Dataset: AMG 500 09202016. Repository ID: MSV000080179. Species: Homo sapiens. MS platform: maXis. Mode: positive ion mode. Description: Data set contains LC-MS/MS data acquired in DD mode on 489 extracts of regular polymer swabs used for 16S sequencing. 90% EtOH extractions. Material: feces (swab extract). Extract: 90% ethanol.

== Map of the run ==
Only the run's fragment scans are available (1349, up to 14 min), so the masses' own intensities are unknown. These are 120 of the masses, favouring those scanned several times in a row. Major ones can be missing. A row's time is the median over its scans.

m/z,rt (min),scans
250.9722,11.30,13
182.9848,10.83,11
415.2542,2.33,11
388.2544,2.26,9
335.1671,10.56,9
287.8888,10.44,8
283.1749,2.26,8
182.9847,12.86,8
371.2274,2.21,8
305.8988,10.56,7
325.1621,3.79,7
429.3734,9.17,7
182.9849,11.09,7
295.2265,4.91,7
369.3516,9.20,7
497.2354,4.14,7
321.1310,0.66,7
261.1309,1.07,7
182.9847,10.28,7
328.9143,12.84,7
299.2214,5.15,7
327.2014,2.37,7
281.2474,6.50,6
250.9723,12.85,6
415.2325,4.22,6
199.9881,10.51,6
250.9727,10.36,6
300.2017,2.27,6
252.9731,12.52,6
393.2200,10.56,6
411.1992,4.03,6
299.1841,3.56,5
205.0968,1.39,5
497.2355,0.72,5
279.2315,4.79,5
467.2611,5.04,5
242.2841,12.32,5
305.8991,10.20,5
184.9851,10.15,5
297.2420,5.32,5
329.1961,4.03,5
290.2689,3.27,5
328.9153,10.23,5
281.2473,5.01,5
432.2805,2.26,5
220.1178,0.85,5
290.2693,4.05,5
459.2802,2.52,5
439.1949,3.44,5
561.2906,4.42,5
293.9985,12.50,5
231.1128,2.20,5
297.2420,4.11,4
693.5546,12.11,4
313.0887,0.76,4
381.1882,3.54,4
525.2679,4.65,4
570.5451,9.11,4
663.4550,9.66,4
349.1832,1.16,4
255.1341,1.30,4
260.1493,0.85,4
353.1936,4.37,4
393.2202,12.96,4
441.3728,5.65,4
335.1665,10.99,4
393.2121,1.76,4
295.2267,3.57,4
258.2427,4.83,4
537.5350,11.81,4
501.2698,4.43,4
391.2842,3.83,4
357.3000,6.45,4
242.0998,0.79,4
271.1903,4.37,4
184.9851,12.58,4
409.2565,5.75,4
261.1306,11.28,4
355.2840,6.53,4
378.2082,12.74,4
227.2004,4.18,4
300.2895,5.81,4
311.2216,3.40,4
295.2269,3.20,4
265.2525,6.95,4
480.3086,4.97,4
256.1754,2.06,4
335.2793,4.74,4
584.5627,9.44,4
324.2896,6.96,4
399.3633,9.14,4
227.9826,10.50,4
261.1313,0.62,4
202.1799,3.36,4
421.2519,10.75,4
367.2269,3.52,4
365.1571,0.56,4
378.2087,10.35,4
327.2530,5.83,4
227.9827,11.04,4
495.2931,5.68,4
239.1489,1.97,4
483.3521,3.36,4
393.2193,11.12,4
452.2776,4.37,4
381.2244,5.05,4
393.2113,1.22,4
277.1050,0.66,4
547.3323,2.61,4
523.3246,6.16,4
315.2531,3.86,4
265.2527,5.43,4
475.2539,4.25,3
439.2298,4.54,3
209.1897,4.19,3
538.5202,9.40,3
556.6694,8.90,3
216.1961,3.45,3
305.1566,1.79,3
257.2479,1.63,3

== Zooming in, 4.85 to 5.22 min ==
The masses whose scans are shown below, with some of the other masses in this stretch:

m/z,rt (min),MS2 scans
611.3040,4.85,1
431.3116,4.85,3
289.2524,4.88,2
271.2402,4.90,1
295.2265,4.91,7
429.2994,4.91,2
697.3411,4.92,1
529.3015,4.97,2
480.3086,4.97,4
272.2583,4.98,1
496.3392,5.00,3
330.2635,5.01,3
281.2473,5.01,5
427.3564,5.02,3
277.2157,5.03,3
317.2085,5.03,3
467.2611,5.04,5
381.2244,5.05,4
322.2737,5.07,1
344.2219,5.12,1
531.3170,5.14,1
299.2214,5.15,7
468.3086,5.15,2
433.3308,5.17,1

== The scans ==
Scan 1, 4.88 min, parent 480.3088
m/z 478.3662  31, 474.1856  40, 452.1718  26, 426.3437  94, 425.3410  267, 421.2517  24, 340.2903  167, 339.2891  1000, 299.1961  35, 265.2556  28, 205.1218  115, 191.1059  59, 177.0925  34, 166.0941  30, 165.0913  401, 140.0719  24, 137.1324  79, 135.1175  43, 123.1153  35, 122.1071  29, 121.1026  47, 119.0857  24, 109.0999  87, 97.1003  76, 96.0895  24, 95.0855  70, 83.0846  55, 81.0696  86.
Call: Level 3: LPE 18:1 | C23H46NO7P | [M+H]+. The chain is known only by its carbons and double bonds.
Peak formulas, by exact mass: 339.2891 C21H39O3+ | 205.1218 C13H17O2+ | 191.1059 C12H15O2+ | 137.1324 C10H17+ | 109.0999 C8H13+ | 97.1003 C7H13+ | 95.0855 C7H11+ | 83.0846 C6H11+ | 81.0696 C6H9+

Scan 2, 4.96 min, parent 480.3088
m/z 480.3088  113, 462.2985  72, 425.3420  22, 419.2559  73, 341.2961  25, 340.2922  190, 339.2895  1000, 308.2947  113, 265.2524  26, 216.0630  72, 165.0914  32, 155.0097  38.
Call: LPE 18:1, C23H46NO7P, [M+H]+; lysophosphatidylethanolamine by its class-specific fragments.
Peak formulas, by exact mass: 480.3088 C23H47NO7P+ (precursor) | 216.0630 C5H15NO6P+

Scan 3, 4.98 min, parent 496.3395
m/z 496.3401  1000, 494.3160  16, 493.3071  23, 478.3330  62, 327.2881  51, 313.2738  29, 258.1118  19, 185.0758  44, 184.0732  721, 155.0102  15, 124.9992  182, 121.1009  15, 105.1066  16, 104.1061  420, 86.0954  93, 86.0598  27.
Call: [M+H]+ of LPC 16:0, C24H50NO7P (rule-based lipid annotation).
Peak formulas, by exact mass: 496.3401 C24H51NO7P+ (precursor) | 327.2881 C20H39O3+ | 184.0732 C5H15NO4P+ | 124.9992 C2H6O4P+ | 104.1061 C5H14NO+ | 86.0954 C5H12N+

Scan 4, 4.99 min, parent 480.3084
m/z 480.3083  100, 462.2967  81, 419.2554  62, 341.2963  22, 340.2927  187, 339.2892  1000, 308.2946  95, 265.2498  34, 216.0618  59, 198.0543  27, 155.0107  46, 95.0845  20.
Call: [M+H]+ of LPE 18:1, C23H46NO7P (rule-based lipid annotation). The chain is known only by its carbons and double bonds.
Peak formulas, by exact mass: 480.3083 C23H47NO7P+ (precursor) | 462.2967 C23H45NO6P+ loss of H2O | 419.2554 C21H40O6P+ loss of C2H7NO | 308.2946 C20H38NO+ | 216.0618 C5H15NO6P+

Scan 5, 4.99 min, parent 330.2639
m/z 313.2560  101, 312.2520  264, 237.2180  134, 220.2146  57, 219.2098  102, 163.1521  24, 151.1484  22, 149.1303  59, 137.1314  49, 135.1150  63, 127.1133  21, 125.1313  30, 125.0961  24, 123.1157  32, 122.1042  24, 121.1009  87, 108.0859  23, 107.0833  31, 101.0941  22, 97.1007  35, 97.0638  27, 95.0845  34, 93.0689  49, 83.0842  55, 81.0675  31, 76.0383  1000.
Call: 3-hydroxyhexadecanoyl glycine, C18H35NO4, [M+H]+, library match (level 2). SMILES CCCCCCCCCCCCCC(O)CC(=O)NCC(=O)O Chain, branch and double-bond positions are not determined. Compound class: Organic acids and derivatives > Carboxylic acids and derivatives.
Peak formulas, by exact mass: 312.2520 C18H34NO3+ loss of H2O | 219.2098 C16H27+ | 137.1314 C10H17+ | 125.1313 C9H17+ | 125.0961 C8H13O+ | 123.1157 C9H15+ | 121.1009 C9H13+ | 97.1007 C7H13+ | 97.0638 C6H9O+ | 95.0845 C7H11+ | 93.0689 C7H9+ | 83.0842 C6H11+ | 76.0383 C2H6NO2+

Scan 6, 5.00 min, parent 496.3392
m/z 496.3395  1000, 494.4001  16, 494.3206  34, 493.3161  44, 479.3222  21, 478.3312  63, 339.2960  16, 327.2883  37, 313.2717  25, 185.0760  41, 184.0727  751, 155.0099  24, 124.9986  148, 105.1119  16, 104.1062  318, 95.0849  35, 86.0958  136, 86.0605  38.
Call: Level 3: LPC 16:0 | C24H50NO7P | [M+H]+.
Peak formulas, by exact mass: 496.3395 C24H51NO7P+ (precursor) | 327.2883 C20H39O3+ | 184.0727 C5H15NO4P+ | 124.9986 C2H6O4P+ | 104.1062 C5H14NO+ | 95.0849 C7H11+ | 86.0958 C5H12N+ | 86.0605 C4H8NO+

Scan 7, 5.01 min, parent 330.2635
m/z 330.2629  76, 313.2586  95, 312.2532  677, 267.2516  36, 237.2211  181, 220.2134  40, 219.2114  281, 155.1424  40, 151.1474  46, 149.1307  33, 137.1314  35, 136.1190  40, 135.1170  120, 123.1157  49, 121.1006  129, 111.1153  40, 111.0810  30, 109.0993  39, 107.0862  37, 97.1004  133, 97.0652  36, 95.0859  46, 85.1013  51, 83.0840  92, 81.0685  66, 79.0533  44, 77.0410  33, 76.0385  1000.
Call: [M+H]+, C18H35NO4, CCCCCCCCCCCCCC(O)CC(=O)NCC(=O)O, 3-hydroxyhexadecanoyl glycine [level 2] Chain, branch and double-bond positions are not determined.
Peak formulas, by exact mass: 330.2629 C18H36NO4+ (precursor) | 312.2532 C18H34NO3+ loss of H2O | 237.2211 C16H29O+ loss of C2H7NO3 | 151.1474 C11H19+ | 137.1314 C10H17+ | 135.1170 C10H15+ | 123.1157 C9H15+ | 121.1006 C9H13+ | 97.1004 C7H13+ | 97.0652 C6H9O+ | 95.0859 C7H11+ | 85.1013 C6H13+ | 81.0685 C6H9+ | 79.0533 C6H7+ | 76.0385 C2H6NO2+

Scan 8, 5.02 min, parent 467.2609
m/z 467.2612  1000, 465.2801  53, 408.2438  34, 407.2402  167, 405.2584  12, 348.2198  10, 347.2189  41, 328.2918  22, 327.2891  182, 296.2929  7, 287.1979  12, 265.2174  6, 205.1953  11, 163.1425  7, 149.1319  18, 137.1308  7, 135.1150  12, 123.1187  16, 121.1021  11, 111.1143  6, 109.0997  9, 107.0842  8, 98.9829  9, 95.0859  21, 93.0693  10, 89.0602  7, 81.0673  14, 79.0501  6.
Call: Ion C23H40NaO8+, likely [M+Na]+ of C23H40O8; structure open. Confidence 0.94.
Peak formulas, by exact mass: 467.2612 C23H40NaO8+ (precursor) | 405.2584 C22H38NaO5+ loss of CH2O3 | 327.2891 C20H39O3+ | 287.1979 C17H28NaO2+ | 149.1319 C11H17+ | 109.0997 C8H13+ | 107.0842 C8H11+ | 95.0859 C7H11+ | 93.0693 C7H9+

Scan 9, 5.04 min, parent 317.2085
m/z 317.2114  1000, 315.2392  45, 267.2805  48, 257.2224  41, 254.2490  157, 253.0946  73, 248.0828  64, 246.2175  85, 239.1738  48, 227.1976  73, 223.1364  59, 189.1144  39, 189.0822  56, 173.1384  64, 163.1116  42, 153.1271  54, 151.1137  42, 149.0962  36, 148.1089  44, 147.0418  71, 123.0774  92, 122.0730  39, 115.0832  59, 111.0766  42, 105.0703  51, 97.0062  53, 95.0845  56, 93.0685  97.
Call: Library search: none. No confident formula. Small ions: 173.1384 C7H17N4O+, 163.1116 C11H15O+, 153.1271 C10H17O+, 95.0845 C7H11+.

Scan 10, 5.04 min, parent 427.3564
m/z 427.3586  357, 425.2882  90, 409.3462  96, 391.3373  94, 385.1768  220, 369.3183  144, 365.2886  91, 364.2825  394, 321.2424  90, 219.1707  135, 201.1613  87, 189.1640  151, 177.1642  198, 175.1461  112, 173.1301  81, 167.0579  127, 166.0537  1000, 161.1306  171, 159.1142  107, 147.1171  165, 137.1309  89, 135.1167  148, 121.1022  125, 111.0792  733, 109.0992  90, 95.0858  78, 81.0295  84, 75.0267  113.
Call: Best ion formula, uncertain: C29H47O2+. Some main peaks are unassigned, so the spectrum may be mixed.

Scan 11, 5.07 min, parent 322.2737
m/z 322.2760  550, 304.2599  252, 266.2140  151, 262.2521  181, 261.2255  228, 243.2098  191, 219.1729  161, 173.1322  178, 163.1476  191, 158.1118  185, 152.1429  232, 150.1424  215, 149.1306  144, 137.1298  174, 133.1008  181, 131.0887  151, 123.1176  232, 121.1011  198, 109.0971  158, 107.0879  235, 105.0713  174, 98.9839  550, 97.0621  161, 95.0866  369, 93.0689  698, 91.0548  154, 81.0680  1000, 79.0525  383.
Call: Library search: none. No confident formula. Mass differences fit C2H4O2 to 262.2521. Small ions: 163.1476 C12H19+, 152.1429 C10H18N+, 133.1008 C10H13+, 121.1011 C9H13+, 93.0689 C7H9+.

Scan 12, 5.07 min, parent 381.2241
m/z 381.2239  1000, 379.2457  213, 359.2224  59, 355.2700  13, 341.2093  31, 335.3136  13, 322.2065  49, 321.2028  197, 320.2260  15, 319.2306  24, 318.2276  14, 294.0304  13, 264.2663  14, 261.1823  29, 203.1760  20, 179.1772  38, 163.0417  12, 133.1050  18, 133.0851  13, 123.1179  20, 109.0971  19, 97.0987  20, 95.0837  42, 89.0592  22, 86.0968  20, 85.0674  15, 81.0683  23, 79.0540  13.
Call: Best ion formula, uncertain: C19H34NaO6+. This scan alone may not settle the call.

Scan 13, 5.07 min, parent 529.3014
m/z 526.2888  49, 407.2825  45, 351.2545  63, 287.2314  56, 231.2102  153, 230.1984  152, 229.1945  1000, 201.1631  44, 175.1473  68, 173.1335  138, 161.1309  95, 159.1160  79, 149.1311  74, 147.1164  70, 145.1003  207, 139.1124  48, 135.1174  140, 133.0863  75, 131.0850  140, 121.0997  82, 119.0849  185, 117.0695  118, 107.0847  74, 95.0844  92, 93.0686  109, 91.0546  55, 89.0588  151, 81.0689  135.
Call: Best ion formula, uncertain: C28H41N4O6+. The call may need more than this one scan. Confidence 0.74.
Peak formulas, by exact mass: 287.2314 C15H31N2O3+ | 231.2102 C17H27+ | 229.1945 C17H25+ | 201.1631 C15H21+ | 175.1473 C13H19+ | 161.1309 C12H17+ | 159.1160 C12H15+ | 149.1311 C11H17+ | 147.1164 C11H15+ | 145.1003 C11H13+ | 131.0850 C10H11+ | 121.0997 C9H13+ | 119.0849 C9H11+ | 117.0695 C9H9+ | 107.0847 C8H11+ | 95.0844 C7H11+ | 93.0686 C7H9+ | 91.0546 C7H7+ | 81.0689 C6H9+

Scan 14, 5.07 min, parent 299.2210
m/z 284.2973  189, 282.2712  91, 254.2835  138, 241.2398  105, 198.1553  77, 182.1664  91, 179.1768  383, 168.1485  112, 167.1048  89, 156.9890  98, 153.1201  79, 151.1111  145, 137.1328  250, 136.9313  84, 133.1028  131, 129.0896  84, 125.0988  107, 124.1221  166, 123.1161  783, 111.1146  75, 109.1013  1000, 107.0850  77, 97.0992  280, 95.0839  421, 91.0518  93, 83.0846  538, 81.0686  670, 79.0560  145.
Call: Best ion formula, uncertain: C17H31O4+. This scan alone may not settle the call. Confidence 0.79.
Peak formulas, by exact mass: 151.1111 C10H15O+ | 137.1328 C10H17+ | 129.0896 C7H13O2+ | 123.1161 C9H15+ | 109.1013 C8H13+ | 107.0850 C8H11+ | 83.0846 C6H11+ | 81.0686 C6H9+

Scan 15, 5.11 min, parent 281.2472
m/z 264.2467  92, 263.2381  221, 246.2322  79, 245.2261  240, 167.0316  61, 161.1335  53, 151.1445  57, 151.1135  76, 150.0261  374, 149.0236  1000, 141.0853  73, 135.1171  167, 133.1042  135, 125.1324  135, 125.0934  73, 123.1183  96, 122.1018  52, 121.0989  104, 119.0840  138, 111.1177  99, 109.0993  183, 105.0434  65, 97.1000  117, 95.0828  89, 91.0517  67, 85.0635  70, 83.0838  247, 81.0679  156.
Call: Ion formula C18H33O2+; adduct and structure open. Some main peaks are unassigned, so the spectrum may be mixed.

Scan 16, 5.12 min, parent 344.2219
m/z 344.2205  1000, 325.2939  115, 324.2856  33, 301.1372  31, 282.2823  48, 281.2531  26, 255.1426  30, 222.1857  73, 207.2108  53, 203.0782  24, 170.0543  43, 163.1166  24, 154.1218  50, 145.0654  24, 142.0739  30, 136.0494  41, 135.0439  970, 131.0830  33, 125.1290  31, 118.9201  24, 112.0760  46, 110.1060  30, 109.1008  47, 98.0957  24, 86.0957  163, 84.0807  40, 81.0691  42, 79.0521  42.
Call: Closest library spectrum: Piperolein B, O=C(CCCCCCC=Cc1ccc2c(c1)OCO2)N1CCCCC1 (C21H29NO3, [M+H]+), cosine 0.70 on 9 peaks; too weak to name it. Formula candidates: C21H30NO3+ 0.74. If right, neutral C21H29NO3, [M+H]+. Under C21H30NO3+: assigned product ions: 154.1218 C9H16NO+, 135.0439 C8H7O2+, 112.0760 C6H10NO+, 109.1008 C8H13+, 86.0957 C5H12N+, 84.0807 C5H10N+, 81.0691 C6H9+.

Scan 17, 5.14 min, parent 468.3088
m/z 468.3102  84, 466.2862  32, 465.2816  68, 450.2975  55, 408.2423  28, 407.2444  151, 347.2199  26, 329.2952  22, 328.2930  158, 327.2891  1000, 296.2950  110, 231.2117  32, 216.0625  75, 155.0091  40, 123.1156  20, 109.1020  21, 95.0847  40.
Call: [M+H]+ of LPE 17:0, C22H46NO7P (rule-based lipid annotation).
Peak formulas, by exact mass: 468.3102 C22H47NO7P+ (precursor) | 450.2975 C22H45NO6P+ loss of H2O | 327.2891 C20H39O3+ | 216.0625 C5H15NO6P+ | 155.0091 C3H8O5P+

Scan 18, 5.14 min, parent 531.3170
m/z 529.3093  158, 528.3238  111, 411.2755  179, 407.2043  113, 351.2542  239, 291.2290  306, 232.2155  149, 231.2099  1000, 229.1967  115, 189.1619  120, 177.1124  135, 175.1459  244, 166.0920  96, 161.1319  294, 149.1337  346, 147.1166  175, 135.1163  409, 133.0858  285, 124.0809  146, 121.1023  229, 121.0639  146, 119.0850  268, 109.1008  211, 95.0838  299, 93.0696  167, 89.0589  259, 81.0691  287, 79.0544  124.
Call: Ion C27H47O10+, likely [M+H]+ of C27H46O10; structure open. Confidence 0.87.
Peak formulas, by exact mass: 231.2099 C17H27+ | 189.1619 C14H21+ | 161.1319 C12H17+ | 147.1166 C11H15+ | 135.1163 C10H15+ | 133.0858 C6H13O3+ | 121.0639 C8H9O+ | 119.0850 C9H11+ | 109.1008 C8H13+ | 93.0696 C7H9+ | 89.0589 C4H9O2+ | 81.0691 C6H9+ | 79.0544 C6H7+

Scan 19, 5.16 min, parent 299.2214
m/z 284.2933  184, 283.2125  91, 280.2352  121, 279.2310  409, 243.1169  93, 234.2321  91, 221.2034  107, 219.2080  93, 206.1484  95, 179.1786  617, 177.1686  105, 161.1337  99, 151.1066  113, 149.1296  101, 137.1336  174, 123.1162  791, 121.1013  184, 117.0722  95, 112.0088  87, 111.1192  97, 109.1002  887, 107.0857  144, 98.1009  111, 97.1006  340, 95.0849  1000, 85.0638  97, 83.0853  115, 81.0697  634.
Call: Ion C17H31O4+, likely [M+H]+ of C17H30O4; structure open. Confidence 0.92.
Peak formulas, by exact mass: 179.1786 C13H23+ | 123.1162 C9H15+ | 121.1013 C9H13+ | 109.1002 C8H13+ | 107.0857 C8H11+ | 97.1006 C7H13+ | 95.0849 C7H11+ | 85.0638 C5H9O+ | 83.0853 C6H11+ | 81.0697 C6H9+

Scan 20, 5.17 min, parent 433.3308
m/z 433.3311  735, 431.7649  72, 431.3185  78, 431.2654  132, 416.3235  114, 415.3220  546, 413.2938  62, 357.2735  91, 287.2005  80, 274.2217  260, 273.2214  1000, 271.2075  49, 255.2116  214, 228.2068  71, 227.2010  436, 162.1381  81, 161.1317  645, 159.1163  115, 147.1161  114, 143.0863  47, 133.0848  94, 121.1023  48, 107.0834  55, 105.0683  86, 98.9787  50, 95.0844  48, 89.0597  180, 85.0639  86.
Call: Ion C27H45O4+, likely [M+H]+ of C27H44O4; structure open.

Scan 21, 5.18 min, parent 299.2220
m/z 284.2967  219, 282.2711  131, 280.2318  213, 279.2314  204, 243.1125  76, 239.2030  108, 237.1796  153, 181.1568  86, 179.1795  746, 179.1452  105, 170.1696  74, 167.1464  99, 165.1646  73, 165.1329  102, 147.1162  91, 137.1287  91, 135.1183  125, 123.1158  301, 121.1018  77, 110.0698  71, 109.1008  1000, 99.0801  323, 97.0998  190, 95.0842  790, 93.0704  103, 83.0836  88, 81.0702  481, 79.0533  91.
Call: Ion formula C17H31O4+; adduct and structure open. Confidence 0.93.
Peak formulas, by exact mass: 179.1795 C13H23+ | 147.1162 C11H15+ | 123.1158 C9H15+ | 109.1008 C8H13+ | 99.0801 C6H11O+ | 97.0998 C7H13+ | 95.0842 C7H11+ | 93.0704 C7H9+ | 81.0702 C6H9+ | 79.0533 C6H7+

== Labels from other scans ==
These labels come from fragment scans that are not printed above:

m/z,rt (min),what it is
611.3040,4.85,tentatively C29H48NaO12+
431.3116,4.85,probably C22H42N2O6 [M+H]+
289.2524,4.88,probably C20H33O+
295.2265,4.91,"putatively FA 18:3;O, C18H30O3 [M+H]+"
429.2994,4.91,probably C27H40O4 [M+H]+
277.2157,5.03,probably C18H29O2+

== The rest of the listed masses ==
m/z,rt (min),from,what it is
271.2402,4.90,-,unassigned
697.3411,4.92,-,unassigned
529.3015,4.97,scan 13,tentatively C28H41N4O6+
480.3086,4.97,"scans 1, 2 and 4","LPE 18:1, C23H46NO7P [M+H]+"
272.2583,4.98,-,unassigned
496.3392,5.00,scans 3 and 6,"LPC 16:0, C24H50NO7P [M+H]+"
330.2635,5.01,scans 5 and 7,"putatively 3-hydroxyhexadecanoyl glycine or an isomer, C18H35NO4 [M+H]+"
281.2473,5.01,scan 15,probably C18H33O2+ (the spectrum may be mixed)
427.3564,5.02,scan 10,tentatively C29H47O2+ (the spectrum may be mixed)
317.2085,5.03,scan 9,unassigned
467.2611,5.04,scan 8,probably C23H40O8 [M+Na]+
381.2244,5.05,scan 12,tentatively C19H34NaO6+
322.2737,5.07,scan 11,unassigned
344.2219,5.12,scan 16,unassigned
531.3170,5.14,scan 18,probably C27H46O10 [M+H]+
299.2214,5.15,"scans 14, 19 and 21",probably C17H30O4 [M+H]+
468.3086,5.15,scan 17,"LPE 17:0, C22H46NO7P [M+H]+"
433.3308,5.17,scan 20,probably C27H44O4 [M+H]+